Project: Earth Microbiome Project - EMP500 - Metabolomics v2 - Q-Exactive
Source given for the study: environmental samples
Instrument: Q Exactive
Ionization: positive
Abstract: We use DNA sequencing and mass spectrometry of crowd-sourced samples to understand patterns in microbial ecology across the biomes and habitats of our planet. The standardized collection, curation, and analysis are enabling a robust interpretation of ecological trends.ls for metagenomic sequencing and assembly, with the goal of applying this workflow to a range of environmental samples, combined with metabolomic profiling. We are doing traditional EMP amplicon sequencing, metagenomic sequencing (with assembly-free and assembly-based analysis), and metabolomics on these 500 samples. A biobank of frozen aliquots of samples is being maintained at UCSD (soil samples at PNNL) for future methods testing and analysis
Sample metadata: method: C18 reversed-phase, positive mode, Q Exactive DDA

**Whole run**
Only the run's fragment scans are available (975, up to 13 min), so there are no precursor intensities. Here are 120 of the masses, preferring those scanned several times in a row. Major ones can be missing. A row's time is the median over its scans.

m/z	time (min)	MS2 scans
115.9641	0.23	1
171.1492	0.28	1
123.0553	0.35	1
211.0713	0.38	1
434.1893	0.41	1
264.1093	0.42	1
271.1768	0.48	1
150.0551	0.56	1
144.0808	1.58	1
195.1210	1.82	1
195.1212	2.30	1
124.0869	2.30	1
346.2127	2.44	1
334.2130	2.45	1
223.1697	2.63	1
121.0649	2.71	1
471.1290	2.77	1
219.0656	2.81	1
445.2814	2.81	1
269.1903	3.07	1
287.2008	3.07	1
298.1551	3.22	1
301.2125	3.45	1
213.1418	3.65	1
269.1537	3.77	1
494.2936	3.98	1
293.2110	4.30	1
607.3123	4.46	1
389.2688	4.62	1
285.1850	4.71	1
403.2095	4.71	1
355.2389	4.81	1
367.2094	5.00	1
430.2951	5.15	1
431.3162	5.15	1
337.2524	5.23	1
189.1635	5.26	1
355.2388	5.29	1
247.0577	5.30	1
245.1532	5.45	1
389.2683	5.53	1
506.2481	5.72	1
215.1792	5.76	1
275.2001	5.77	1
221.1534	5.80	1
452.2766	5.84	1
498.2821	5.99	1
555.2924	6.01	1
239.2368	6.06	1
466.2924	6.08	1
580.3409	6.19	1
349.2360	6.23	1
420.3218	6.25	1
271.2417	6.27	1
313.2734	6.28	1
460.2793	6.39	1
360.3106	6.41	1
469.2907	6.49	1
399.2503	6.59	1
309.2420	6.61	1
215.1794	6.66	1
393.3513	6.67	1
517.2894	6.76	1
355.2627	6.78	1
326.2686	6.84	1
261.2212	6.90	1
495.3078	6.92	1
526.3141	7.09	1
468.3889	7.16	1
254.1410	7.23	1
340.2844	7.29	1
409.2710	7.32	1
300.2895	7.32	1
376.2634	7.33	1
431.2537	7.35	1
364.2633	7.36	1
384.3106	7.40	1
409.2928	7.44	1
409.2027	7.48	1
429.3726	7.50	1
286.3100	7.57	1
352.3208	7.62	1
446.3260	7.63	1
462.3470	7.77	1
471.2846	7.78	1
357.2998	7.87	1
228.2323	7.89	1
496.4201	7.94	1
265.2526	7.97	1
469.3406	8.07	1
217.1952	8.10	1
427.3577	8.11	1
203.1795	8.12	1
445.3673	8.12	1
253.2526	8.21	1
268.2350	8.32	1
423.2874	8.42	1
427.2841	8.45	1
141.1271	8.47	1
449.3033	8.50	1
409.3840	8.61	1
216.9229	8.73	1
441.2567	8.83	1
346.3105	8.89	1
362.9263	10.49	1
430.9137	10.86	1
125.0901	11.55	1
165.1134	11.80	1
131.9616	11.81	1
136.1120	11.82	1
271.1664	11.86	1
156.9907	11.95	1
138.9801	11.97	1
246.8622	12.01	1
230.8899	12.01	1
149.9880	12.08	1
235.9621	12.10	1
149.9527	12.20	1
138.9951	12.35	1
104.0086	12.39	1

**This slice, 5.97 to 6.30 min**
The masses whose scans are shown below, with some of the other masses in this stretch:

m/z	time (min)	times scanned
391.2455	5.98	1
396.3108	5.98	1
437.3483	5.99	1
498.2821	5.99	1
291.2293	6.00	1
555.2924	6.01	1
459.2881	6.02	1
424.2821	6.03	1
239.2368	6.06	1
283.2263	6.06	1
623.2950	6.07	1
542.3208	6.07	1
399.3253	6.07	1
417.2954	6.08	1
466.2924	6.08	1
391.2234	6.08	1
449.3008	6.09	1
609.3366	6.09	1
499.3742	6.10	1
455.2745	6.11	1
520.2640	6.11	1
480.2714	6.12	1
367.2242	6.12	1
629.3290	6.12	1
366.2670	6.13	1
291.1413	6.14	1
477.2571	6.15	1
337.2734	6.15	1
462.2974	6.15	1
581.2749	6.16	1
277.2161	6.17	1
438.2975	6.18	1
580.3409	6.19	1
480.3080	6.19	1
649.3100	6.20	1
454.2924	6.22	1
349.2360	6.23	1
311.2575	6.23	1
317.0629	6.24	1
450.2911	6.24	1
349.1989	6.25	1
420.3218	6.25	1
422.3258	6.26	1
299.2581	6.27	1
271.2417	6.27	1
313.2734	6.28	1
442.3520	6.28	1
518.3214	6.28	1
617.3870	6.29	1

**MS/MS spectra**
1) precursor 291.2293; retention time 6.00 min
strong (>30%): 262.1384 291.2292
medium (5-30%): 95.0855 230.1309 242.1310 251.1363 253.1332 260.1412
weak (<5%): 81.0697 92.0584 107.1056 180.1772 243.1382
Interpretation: The ion is C17H32NaO2+. This ion alone may not settle the call.

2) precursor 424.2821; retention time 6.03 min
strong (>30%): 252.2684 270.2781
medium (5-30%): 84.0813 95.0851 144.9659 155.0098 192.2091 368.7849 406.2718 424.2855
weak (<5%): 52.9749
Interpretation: C20H43NO6P+; most likely C20H42NO6P as [M+H]+. No structure assigned. Confidence 0.89. Class: Glycerophospholipids.
Annotated peaks:
  m/z 84.0813 C5H10N+
  m/z 95.0851 C7H11+
  m/z 155.0098 C3H8O5P+
  m/z 252.2684 C17H34N+
  m/z 270.2781 C17H36NO+
  m/z 406.2718 C20H41NO5P+
  m/z 424.2855 C20H43NO6P+ precursor

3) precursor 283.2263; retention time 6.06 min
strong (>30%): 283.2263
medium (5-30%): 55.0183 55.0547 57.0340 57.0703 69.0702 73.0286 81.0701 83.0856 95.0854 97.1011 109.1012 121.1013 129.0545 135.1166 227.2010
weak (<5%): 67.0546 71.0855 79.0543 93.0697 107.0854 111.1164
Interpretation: A weak lead: MG 14:1, C17H32O4, [M+H-H2O]+. Confidence 0.54.
Annotated peaks:
  m/z 55.0183 C3H3O+
  m/z 55.0547 C4H7+
  m/z 57.0340 C3H5O+
  m/z 57.0703 C4H9+
  m/z 67.0546 C5H7+
  m/z 69.0702 C5H9+
  m/z 71.0855 C5H11+
  m/z 73.0286 C3H5O2+
  m/z 79.0543 C6H7+
  m/z 81.0701 C6H9+
  m/z 83.0856 C6H11+
  m/z 93.0697 C7H9+
  m/z 95.0854 C7H11+
  m/z 97.1011 C7H13+
  m/z 107.0854 C8H11+
  m/z 109.1012 C8H13+
  m/z 111.1164 C8H15+
  m/z 121.1013 C9H13+
  m/z 129.0545 C6H9O3+
  m/z 135.1166 C10H15+
  m/z 227.2010 C14H27O2+
  m/z 283.2263 C17H31O3+ precursor

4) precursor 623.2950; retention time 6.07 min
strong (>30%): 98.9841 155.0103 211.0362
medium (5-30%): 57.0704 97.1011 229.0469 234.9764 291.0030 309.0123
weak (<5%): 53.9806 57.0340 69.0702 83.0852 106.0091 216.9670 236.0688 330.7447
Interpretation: Fragments with one fitting formula: 97.1011 C7H13+, 57.0704 C4H9+.

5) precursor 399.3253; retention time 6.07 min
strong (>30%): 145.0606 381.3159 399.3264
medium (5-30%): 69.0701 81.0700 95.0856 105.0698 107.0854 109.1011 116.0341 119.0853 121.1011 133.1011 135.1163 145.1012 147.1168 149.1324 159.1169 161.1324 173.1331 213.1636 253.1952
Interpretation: The ion is C27H43O2+. Confidence 1.00. Class: Steroids and steroid derivatives.
Possible structures (probability):
  3alpha,7alpha,12alpha-trihydroxy-5beta-cholestan-26-al, CC(C=O)CCCC(C)C1CCC2C3C(O)CC4CC(O)CCC4(C)C3CC(O)C12C as [M+H-2H2O]+ 7%
  24-keto-25dehydrocholesterol, C=C(C)C(=O)CCC(C)C1CCC2C3CC=C4CC(O)CCC4(C)C3CCC12C as [M+H]+ 4%
  other 89%
Annotated peaks:
  m/z 69.0701 C5H9+
  m/z 81.0700 C6H9+
  m/z 95.0856 C7H11+
  m/z 105.0698 C8H9+
  m/z 107.0854 C8H11+
  m/z 109.1011 C8H13+
  m/z 119.0853 C9H11+
  m/z 121.1011 C9H13+
  m/z 133.1011 C10H13+
  m/z 135.1163 C10H15+
  m/z 145.1012 C11H13+
  m/z 147.1168 C11H15+
  m/z 149.1324 C11H17+
  m/z 159.1169 C12H15+
  m/z 161.1324 C12H17+
  m/z 173.1331 C13H17+
  m/z 213.1636 C16H21+
  m/z 253.1952 C19H25+
  m/z 381.3159 C27H41O+
  m/z 399.3264 C27H43O2+ precursor

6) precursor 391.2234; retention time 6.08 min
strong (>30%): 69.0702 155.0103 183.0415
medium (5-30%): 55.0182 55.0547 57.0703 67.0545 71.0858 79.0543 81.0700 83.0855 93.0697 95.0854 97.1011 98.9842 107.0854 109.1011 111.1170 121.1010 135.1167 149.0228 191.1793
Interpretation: Tentative composition C24H32NaO3+. This ion alone may not settle the call. Confidence 0.62.
Annotated peaks:
  m/z 55.0182 C3H3O+
  m/z 55.0547 C4H7+
  m/z 57.0703 C4H9+
  m/z 67.0545 C5H7+
  m/z 69.0702 C5H9+
  m/z 71.0858 C5H11+
  m/z 79.0543 C6H7+
  m/z 81.0700 C6H9+
  m/z 83.0855 C6H11+
  m/z 93.0697 C7H9+
  m/z 95.0854 C7H11+
  m/z 97.1011 C7H13+
  m/z 107.0854 C8H11+
  m/z 109.1011 C8H13+
  m/z 111.1170 C8H15+
  m/z 121.1010 C9H13+
  m/z 135.1167 C10H15+
  m/z 149.0228 C8H5O3+
  m/z 183.0415 C10H8NaO2+
  m/z 191.1793 C14H23+

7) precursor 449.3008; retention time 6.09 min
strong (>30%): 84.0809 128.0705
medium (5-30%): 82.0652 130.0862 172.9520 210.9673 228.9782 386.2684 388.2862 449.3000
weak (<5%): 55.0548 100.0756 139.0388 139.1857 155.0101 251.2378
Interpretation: Tentative composition C25H41N2O5+. Confidence 0.81.
Annotated peaks:
  m/z 55.0548 C4H7+
  m/z 82.0652 C5H8N+
  m/z 84.0809 C5H10N+
  m/z 128.0705 C6H10NO2+
  m/z 130.0862 C6H12NO2+
  m/z 386.2684 C24H36NO3+
  m/z 449.3000 C25H41N2O5+ precursor

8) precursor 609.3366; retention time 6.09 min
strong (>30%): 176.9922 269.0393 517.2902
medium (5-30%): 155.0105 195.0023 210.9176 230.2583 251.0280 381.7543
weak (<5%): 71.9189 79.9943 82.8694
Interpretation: Tentative composition C27H55NaO11P+. Confidence 0.57.
Possible structures for C27H55O11P [M+Na]+ (probability):
  CCCCCCCCCCCCCCCCCC(=O)OCC(O)COP(=O)(OCC(O)CO)OCC(O)CO (in silico) 15%
  other 85%
Annotated peaks:
  m/z 176.9922 C3H7NaO5P+
  m/z 195.0023 C3H9NaO6P+
  m/z 517.2902 C24H47NaO8P+

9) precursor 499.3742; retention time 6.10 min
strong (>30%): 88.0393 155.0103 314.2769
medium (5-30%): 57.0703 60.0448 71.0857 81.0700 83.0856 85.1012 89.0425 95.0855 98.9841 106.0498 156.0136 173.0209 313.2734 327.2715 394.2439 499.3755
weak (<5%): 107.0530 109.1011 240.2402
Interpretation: Fragments with one fitting formula: 106.0498 C3H8NO3+, 95.0855 C7H11+, 88.0393 C3H6NO2+, 85.1012 C6H13+, 83.0856 C6H11+, 81.0700 C6H9+, 71.0857 C5H11+, 60.0448 C2H6NO+, 57.0703 C4H9+.

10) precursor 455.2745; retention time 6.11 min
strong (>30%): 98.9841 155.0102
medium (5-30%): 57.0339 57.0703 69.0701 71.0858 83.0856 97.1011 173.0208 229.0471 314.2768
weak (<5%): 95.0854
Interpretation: A weak lead: LPG O-15:1, C21H43O8P, [M+H]+. Confidence 0.51.
Annotated peaks:
  m/z 57.0339 C3H5O+
  m/z 57.0703 C4H9+
  m/z 69.0701 C5H9+
  m/z 71.0858 C5H11+
  m/z 83.0856 C6H11+
  m/z 97.1011 C7H13+
  m/z 98.9841 H4O4P+
  m/z 155.0102 C3H8O5P+
  m/z 173.0208 C3H10O6P+
  m/z 229.0471 C6H14O7P+

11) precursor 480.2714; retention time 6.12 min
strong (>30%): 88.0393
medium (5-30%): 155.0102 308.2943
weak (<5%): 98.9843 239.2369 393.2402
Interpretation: Tentative composition C22H43NO8P+. Confidence 0.59.
Annotated peaks:
  m/z 88.0393 C3H6NO2+
  m/z 98.9843 H4O4P+
  m/z 155.0102 C3H8O5P+
  m/z 308.2943 C20H38NO+
  m/z 393.2402 C19H38O6P+

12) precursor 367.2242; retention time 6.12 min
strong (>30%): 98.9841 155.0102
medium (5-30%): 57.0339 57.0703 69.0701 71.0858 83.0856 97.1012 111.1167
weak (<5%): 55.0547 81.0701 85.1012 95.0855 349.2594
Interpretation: A weak lead: LPA O-14:1, C17H35O6P, [M+H]+. Confidence 0.64.
Annotated peaks:
  m/z 57.0339 C3H5O+
  m/z 57.0703 C4H9+
  m/z 69.0701 C5H9+
  m/z 71.0858 C5H11+
  m/z 83.0856 C6H11+
  m/z 85.1012 C6H13+
  m/z 95.0855 C7H11+
  m/z 97.1012 C7H13+
  m/z 98.9841 H4O4P+
  m/z 111.1167 C8H15+
  m/z 155.0102 C3H8O5P+

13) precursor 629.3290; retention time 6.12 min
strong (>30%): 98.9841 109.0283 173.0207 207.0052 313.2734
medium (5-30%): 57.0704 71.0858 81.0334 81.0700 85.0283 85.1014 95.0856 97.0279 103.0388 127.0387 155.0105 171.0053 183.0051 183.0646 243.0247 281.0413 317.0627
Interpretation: Tentative composition C33H50NaO10+. This ion alone may not settle the call. Confidence 0.57.
Annotated peaks:
  m/z 57.0704 C4H9+
  m/z 71.0858 C5H11+
  m/z 81.0334 C5H5O+
  m/z 81.0700 C6H9+
  m/z 85.0283 C4H5O2+
  m/z 85.1014 C6H13+
  m/z 95.0856 C7H11+
  m/z 97.0279 C5H5O2+
  m/z 103.0388 C4H7O3+
  m/z 109.0283 C6H5O2+
  m/z 127.0387 C6H7O3+
  m/z 173.0207 C8H6NaO3+
  m/z 183.0646 C9H11O4+
  m/z 281.0413 C14H10NaO5+
  m/z 313.2734 C19H37O3+
  m/z 317.0627 C14H14NaO7+

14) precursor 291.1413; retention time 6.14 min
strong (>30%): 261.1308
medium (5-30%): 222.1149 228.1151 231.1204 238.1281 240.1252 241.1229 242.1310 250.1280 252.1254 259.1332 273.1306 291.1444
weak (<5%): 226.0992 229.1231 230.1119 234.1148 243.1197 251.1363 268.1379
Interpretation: Formula candidates: C17H23O2S+, score 0.81. Assuming C17H23O2S+: assigned ions: 273.1306 C17H21OS+, 261.1308 C16H21OS+, 243.1197 C16H19S+, 241.1229 C16H17O2+, 231.1204 C15H19S+, 229.1231 C15H17O2+. Mass differences fit H2O to 273.1306, CH2O to 261.1308, C2H4O2 to 231.1204.

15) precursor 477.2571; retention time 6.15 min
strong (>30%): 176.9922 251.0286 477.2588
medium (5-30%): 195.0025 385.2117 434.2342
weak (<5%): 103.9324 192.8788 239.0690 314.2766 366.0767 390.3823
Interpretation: Elutes with scan 10, and the two masses fit one molecule, C21H43O8P, as [M+H]+ there and [M+Na]+ here. A weak lead: LPG O-15:1, C21H43O8P, [M+Na]+. Confidence 0.58.
Annotated peaks:
  m/z 176.9922 C3H7NaO5P+
  m/z 195.0025 C3H9NaO6P+
  m/z 251.0286 C6H13NaO7P+
  m/z 385.2117 C18H35NaO5P+
  m/z 477.2588 C21H43NaO8P+ precursor

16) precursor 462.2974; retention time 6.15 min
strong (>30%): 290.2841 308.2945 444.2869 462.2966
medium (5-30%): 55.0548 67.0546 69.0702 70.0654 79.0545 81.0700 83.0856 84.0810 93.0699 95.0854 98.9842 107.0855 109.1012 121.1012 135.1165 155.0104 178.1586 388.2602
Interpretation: Likely the lipid LPE O-18:3 (C23H44NO6P, [M+H]+). Confidence 0.85.
Annotated peaks:
  m/z 55.0548 C4H7+
  m/z 67.0546 C5H7+
  m/z 69.0702 C5H9+
  m/z 70.0654 C4H8N+
  m/z 79.0545 C6H7+
  m/z 81.0700 C6H9+
  m/z 83.0856 C6H11+
  m/z 84.0810 C5H10N+
  m/z 93.0699 C7H9+
  m/z 95.0854 C7H11+
  m/z 98.9842 H4O4P+
  m/z 107.0855 C8H11+
  m/z 109.1012 C8H13+
  m/z 121.1012 C9H13+
  m/z 135.1165 C10H15+
  m/z 155.0104 C3H8O5P+
  m/z 178.1586 C12H20N+
  m/z 290.2841 C20H36N+
  m/z 308.2945 C20H38NO+
  m/z 388.2602 C20H39NO4P+
  m/z 444.2869 C23H43NO5P+
  m/z 462.2966 C23H45NO6P+ precursor

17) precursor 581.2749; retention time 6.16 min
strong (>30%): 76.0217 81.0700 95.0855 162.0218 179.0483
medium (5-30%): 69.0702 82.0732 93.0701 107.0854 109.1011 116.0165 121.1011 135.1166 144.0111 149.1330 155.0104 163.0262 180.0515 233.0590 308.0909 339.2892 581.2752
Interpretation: Fragments with one fitting formula: 135.1166 C10H15+, 121.1011 C9H13+, 109.1011 C8H13+, 107.0854 C8H11+, 95.0855 C7H11+, 93.0701 C7H9+, 81.0700 C6H9+, 69.0702 C5H9+.

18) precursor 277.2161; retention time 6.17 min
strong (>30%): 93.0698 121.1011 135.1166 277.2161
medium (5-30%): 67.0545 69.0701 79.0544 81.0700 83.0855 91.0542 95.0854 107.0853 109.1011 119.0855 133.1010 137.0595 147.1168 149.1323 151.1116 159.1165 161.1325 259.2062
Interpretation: The ion is C18H29O2+. Confidence 1.00.
Annotated peaks:
  m/z 67.0545 C5H7+
  m/z 69.0701 C5H9+
  m/z 79.0544 C6H7+
  m/z 81.0700 C6H9+
  m/z 83.0855 C6H11+
  m/z 91.0542 C7H7+
  m/z 93.0698 C7H9+
  m/z 95.0854 C7H11+
  m/z 107.0853 C8H11+
  m/z 109.1011 C8H13+
  m/z 119.0855 C9H11+
  m/z 121.1011 C9H13+
  m/z 133.1010 C10H13+
  m/z 135.1166 C10H15+
  m/z 137.0595 C8H9O2+
  m/z 147.1168 C11H15+
  m/z 149.1323 C11H17+
  m/z 151.1116 C10H15O+
  m/z 159.1165 C12H15+
  m/z 161.1325 C12H17+
  m/z 259.2062 C18H27O+
  m/z 277.2161 C18H29O2+ precursor

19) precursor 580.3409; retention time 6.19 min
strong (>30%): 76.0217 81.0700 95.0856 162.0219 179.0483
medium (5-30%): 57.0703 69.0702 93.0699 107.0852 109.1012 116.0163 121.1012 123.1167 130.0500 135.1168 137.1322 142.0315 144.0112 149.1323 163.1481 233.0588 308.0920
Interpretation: C30H50N3O6S+; most likely C30H49N3O6S as [M+H]+. No structure assigned. Confidence 0.89.
Possible structures for C30H49N3O6S [M+H]+ (probability):
  CC(C)=CCCC(C)=CCCC(C)=CCCC(C)=CCSCC(NC(=O)CCC(N)C(=O)O)C(=O)NCC(=O)O 47%
  CC(C)=CCCC(C)=CCCC(C)=CCCC(C)=CCNC(CCC(=O)NC(CS)C(=O)NCC(=O)O)C(=O)O 14%
  other 39%
Annotated peaks:
  m/z 57.0703 C4H9+
  m/z 69.0702 C5H9+
  m/z 76.0217 C2H6NS+
  m/z 81.0700 C6H9+
  m/z 93.0699 C7H9+
  m/z 95.0856 C7H11+
  m/z 107.0852 C8H11+
  m/z 109.1012 C8H13+
  m/z 116.0163 C4H6NOS+
  m/z 121.1012 C9H13+
  m/z 123.1167 C9H15+
  m/z 130.0500 C5H8NO3+
  m/z 135.1168 C10H15+
  m/z 137.1322 C10H17+
  m/z 142.0315 C6H8NOS+
  m/z 144.0112 C5H6NO2S+
  m/z 149.1323 C11H17+
  m/z 162.0219 C5H8NO3S+
  m/z 163.1481 C12H19+

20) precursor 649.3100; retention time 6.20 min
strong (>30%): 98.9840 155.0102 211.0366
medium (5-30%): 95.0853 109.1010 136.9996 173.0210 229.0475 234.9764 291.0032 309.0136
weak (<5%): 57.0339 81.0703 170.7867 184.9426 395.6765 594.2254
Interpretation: Tentative composition C27H55O13P2+. Confidence 0.61. Class: Glycerophospholipids.
Annotated peaks:
  m/z 95.0853 C7H11+
  m/z 98.9840 H4O4P+
  m/z 109.1010 C8H13+
  m/z 136.9996 C3H6O4P+
  m/z 155.0102 C3H8O5P+
  m/z 173.0210 C3H10O6P+
  m/z 211.0366 C6H12O6P+
  m/z 229.0475 C6H14O7P+
  m/z 234.9764 C3H9O8P2+
  m/z 291.0032 C6H13O9P2+
  m/z 309.0136 C6H15O10P2+

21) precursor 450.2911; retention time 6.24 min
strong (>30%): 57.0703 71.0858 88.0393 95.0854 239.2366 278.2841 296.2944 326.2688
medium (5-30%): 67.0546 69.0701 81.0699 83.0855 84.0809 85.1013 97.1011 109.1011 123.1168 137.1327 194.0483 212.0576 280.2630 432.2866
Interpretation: Fragments with one fitting formula: 137.1327 C10H17+, 123.1168 C9H15+, 109.1011 C8H13+, 97.1011 C7H13+, 95.0854 C7H11+, 88.0393 C3H6NO2+, 85.1013 C6H13+, 84.0809 C5H10N+, 83.0855 C6H11+, 81.0699 C6H9+, 71.0858 C5H11+, 69.0701 C5H9+, 67.0546 C5H7+, 57.0703 C4H9+.

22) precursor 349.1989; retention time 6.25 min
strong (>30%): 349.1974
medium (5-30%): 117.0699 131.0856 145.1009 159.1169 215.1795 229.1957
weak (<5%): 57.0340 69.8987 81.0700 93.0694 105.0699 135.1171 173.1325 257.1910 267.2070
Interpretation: Tentative composition C18H30NaO5+. This ion alone may not settle the call. Confidence 0.65.
Annotated peaks:
  m/z 57.0340 C3H5O+
  m/z 81.0700 C6H9+
  m/z 93.0694 C7H9+
  m/z 105.0699 C8H9+
  m/z 117.0699 C9H9+
  m/z 131.0856 C10H11+
  m/z 135.1171 C10H15+
  m/z 145.1009 C11H13+
  m/z 159.1169 C12H15+
  m/z 173.1325 C13H17+
  m/z 215.1795 C16H23+
  m/z 229.1957 C17H25+
  m/z 349.1974 C18H30NaO5+ precursor

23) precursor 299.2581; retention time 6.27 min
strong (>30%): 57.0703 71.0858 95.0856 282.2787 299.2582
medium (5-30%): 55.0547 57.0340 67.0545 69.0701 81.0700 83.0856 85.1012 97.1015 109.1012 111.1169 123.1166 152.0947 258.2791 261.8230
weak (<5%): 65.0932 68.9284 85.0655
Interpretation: Likely the lipid MG 15:0 (C18H36O4, [M+H-H2O]+). Confidence 0.79.
Annotated peaks:
  m/z 55.0547 C4H7+
  m/z 57.0340 C3H5O+
  m/z 57.0703 C4H9+
  m/z 67.0545 C5H7+
  m/z 69.0701 C5H9+
  m/z 71.0858 C5H11+
  m/z 81.0700 C6H9+
  m/z 83.0856 C6H11+
  m/z 85.0655 C5H9O+
  m/z 85.1012 C6H13+
  m/z 95.0856 C7H11+
  m/z 97.1015 C7H13+
  m/z 109.1012 C8H13+
  m/z 111.1169 C8H15+
  m/z 123.1166 C9H15+
  m/z 299.2582 C18H35O3+ precursor

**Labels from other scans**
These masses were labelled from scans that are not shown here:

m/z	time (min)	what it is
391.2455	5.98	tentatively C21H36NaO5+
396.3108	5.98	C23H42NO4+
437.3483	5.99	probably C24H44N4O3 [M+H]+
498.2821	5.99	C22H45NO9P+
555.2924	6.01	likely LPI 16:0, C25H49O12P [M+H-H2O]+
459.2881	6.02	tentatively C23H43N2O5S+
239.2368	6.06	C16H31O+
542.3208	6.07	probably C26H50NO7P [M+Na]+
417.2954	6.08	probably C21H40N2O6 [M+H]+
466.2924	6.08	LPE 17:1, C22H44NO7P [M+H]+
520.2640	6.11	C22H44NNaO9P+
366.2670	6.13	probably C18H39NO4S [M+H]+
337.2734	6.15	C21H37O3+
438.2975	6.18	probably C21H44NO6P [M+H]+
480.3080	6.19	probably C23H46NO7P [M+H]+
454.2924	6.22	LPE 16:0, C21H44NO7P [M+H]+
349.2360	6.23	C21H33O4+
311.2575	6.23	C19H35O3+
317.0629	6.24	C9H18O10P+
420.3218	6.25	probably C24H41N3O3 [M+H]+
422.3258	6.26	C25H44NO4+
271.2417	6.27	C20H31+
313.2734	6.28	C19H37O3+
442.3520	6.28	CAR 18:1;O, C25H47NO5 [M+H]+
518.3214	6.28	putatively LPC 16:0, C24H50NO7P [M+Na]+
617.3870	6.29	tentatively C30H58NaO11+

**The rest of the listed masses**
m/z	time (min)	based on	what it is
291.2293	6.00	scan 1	probably C17H32NaO2+
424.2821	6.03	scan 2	probably C20H42NO6P [M+H]+
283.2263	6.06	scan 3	tentatively MG 14:1, C17H32O4 [M+H-H2O]+
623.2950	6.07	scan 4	unassigned
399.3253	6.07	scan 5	C27H43O2+
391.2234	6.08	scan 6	tentatively C24H32NaO3+
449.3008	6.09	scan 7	tentatively C25H41N2O5+
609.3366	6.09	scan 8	tentatively C27H55NaO11P+
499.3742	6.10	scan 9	unassigned
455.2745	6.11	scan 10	tentatively LPG O-15:1, C21H43O8P [M+H]+
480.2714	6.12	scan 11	tentatively C22H43NO8P+
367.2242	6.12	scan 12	tentatively LPA O-14:1, C17H35O6P [M+H]+
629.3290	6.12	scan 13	tentatively C33H50NaO10+
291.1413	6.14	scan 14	unassigned
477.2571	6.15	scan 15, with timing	probably [M+Na]+ of the molecule that gives 455.2745 (tentatively LPG O-15:1)
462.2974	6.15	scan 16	likely LPE O-18:3, C23H44NO6P [M+H]+
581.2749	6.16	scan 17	unassigned
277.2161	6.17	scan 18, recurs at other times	C18H29O2+ (perhaps background, or a peak's tail)
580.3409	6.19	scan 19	probably C30H49N3O6S [M+H]+
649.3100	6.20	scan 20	tentatively C27H55O13P2+
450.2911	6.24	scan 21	unassigned
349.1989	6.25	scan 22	tentatively C18H30NaO5+
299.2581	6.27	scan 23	likely MG 15:0, C18H36O4 [M+H-H2O]+

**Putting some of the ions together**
- At 6.11 min, 2 masses probably come from one molecule, tentatively LPG O-15:1 (C21H43O8P): 455.2745 [M+H]+ and 477.2571 [M+Na]+.